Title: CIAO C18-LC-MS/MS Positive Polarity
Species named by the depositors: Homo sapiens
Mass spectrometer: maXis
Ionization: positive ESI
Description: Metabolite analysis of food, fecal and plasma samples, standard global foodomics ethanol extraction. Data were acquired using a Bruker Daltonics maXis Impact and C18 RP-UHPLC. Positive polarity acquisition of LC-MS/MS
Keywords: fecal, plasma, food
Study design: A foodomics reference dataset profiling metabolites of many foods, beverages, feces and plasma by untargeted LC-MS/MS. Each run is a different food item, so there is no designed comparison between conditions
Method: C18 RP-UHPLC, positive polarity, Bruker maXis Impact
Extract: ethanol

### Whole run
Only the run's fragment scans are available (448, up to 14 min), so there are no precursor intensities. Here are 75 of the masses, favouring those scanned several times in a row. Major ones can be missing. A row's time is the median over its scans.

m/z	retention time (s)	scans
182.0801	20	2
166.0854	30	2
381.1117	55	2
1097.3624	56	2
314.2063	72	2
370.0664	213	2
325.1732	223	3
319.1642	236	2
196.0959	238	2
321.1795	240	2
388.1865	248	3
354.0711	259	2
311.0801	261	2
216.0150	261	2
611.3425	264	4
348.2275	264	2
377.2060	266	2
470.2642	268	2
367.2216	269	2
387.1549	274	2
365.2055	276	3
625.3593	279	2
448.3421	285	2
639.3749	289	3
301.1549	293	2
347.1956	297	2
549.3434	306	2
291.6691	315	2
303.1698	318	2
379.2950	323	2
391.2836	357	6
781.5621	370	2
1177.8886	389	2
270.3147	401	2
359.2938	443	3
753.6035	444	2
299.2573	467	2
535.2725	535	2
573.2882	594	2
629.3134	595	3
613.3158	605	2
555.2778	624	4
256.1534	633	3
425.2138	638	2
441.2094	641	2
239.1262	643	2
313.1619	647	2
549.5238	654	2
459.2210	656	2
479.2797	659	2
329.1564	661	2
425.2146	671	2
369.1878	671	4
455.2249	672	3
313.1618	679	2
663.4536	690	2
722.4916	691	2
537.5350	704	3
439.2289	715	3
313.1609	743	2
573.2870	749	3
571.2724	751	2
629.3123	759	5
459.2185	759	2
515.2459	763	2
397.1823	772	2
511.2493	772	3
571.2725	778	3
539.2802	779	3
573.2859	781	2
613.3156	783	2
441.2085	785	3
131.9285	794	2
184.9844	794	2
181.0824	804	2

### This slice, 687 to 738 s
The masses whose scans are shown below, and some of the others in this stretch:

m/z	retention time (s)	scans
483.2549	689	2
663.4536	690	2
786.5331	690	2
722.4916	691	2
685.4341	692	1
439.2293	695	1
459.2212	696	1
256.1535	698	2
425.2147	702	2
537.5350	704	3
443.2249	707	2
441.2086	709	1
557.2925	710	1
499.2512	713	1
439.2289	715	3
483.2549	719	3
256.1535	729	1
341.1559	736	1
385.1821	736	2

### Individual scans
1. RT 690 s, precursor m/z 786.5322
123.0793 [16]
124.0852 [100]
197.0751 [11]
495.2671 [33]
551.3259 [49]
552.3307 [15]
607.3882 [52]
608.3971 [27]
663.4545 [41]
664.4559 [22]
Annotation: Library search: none. No confident formula. Small ions: 124.0852 C6H10N3+.

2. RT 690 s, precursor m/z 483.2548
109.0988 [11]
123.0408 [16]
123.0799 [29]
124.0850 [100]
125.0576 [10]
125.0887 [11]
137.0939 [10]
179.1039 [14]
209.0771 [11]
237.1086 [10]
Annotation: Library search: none. No confident formula. Small ions: 124.0850 C6H10N3+.

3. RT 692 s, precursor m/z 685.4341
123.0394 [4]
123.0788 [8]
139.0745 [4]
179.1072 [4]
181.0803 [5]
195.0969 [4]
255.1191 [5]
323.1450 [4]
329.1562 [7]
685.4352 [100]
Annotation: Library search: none. No confident formula. Small ions: 139.0745 C8H11O2+.

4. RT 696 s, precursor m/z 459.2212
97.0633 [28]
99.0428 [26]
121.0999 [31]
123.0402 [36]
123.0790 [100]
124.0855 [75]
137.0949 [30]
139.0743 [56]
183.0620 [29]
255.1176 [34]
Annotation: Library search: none. No confident formula. Small ions: 137.0949 C9H13O+, 124.0855 C6H10N3+, 121.0999 C9H13+.

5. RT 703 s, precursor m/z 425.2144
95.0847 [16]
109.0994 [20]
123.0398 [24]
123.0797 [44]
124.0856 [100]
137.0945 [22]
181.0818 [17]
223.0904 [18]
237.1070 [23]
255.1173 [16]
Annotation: Ion formula probably C20H34NaO8+. A better scan would help confirm this.
Peak assignments:
  137.0945 = C9H13O+
  109.0994 = C8H13+
  95.0847 = C7H11+

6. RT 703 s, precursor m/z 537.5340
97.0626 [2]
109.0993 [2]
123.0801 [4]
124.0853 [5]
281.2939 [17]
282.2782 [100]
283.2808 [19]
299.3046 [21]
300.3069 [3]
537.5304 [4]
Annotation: Ion formula probably C34H69N2O2+. A better scan would help confirm this.

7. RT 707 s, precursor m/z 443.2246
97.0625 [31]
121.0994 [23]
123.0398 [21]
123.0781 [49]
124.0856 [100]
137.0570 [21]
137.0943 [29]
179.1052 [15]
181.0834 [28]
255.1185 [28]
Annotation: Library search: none. No confident formula. Small ions: 124.0856 C6H10N3+, 121.0994 C9H13+.

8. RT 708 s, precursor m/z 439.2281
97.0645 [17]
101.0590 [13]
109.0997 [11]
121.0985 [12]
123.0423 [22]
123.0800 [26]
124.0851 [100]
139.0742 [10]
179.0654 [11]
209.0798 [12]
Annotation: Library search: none. No confident formula. Small ions: 124.0851 C6H10N3+, 109.0997 C8H13+, 101.0590 C5H9O2+, 97.0645 C6H9O+.

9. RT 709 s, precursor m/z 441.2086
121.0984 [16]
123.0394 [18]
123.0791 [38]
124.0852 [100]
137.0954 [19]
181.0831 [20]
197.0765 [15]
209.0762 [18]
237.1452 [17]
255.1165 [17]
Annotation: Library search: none. No confident formula. Small ions: 137.0954 C9H13O+, 124.0852 C6H10N3+.

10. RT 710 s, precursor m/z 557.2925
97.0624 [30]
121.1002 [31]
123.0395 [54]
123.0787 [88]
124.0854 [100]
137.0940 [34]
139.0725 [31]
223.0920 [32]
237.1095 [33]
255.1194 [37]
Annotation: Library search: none. No confident formula. Small ions: 124.0854 C6H10N3+, 121.1002 C9H13+.

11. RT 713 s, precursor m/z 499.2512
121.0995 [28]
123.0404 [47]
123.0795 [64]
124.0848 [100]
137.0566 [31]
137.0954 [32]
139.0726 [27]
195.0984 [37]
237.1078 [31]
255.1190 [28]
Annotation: Ion formula probably C23H40NaO10+.
Peak assignments:
  139.0726 = C6H12NaO2+
  137.0954 = C9H13O+
  121.0995 = C9H13+

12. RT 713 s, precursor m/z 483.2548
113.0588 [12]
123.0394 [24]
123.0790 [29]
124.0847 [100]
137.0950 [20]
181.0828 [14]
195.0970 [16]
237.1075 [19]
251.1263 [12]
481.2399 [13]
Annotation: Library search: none. No confident formula. Small ions: 137.0950 C9H13O+, 113.0588 C6H9O2+.

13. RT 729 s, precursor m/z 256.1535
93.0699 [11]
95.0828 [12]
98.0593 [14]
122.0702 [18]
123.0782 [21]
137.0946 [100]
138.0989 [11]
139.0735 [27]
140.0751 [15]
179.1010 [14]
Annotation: The ion is C13H22NO4+. A better scan would help confirm this.
Peak assignments:
  139.0735 = C8H11O2+ (loss of C5H11NO2)
  137.0946 = C9H13O+ (loss of C4H9NO3)
  98.0593 = C5H8NO+ (loss of C8H14O3)
  93.0699 = C7H9+ (loss of C6H13NO4)

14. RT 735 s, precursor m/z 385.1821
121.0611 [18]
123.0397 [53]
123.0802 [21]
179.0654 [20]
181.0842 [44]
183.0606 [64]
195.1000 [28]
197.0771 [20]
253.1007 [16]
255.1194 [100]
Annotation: Ion formula probably C17H30NaO8+.
Peak assignments:
  183.0606 = C7H12NaO4+
  179.0654 = C8H12NaO3+
  121.0611 = C6H10NaO+

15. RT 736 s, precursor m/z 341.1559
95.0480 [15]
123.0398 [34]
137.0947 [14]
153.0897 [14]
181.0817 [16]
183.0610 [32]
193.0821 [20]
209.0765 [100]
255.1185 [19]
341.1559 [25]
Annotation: Ion formula probably C15H26NaO7+. Another ion of the same compound would help confirm this.
Peak assignments:
  341.1559 = C15H26NaO7+ (precursor)
  193.0821 = C9H14NaO3+ (loss of C6H12O4)
  183.0610 = C7H12NaO4+ (loss of C8H14O3)
  153.0897 = C9H13O2+ (loss of C6H13NaO5)
  137.0947 = C9H13O+
  95.0480 = C6H7O+

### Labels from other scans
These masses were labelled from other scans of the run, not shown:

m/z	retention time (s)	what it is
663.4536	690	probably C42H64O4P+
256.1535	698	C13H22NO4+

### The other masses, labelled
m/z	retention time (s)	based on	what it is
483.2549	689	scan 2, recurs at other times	unlabelled (perhaps background, or a peak's tail)
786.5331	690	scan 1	unlabelled
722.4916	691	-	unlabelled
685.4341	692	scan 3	unlabelled
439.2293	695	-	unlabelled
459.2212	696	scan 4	unlabelled
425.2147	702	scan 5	tentatively C20H34NaO8+
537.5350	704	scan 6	tentatively C34H69N2O2+
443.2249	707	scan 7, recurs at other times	unlabelled (perhaps background, or a peak's tail)
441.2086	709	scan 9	unlabelled
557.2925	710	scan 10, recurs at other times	unlabelled (perhaps background, or a peak's tail)
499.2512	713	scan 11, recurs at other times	tentatively C23H40NaO10+ (perhaps background, or a peak's tail)
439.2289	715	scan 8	unlabelled
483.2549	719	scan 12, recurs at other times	unlabelled (perhaps background, or a peak's tail)
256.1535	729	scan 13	probably C13H22NO4+
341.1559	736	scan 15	tentatively C15H26NaO7+
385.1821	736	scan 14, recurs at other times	tentatively C17H30NaO8+ (perhaps background, or a peak's tail)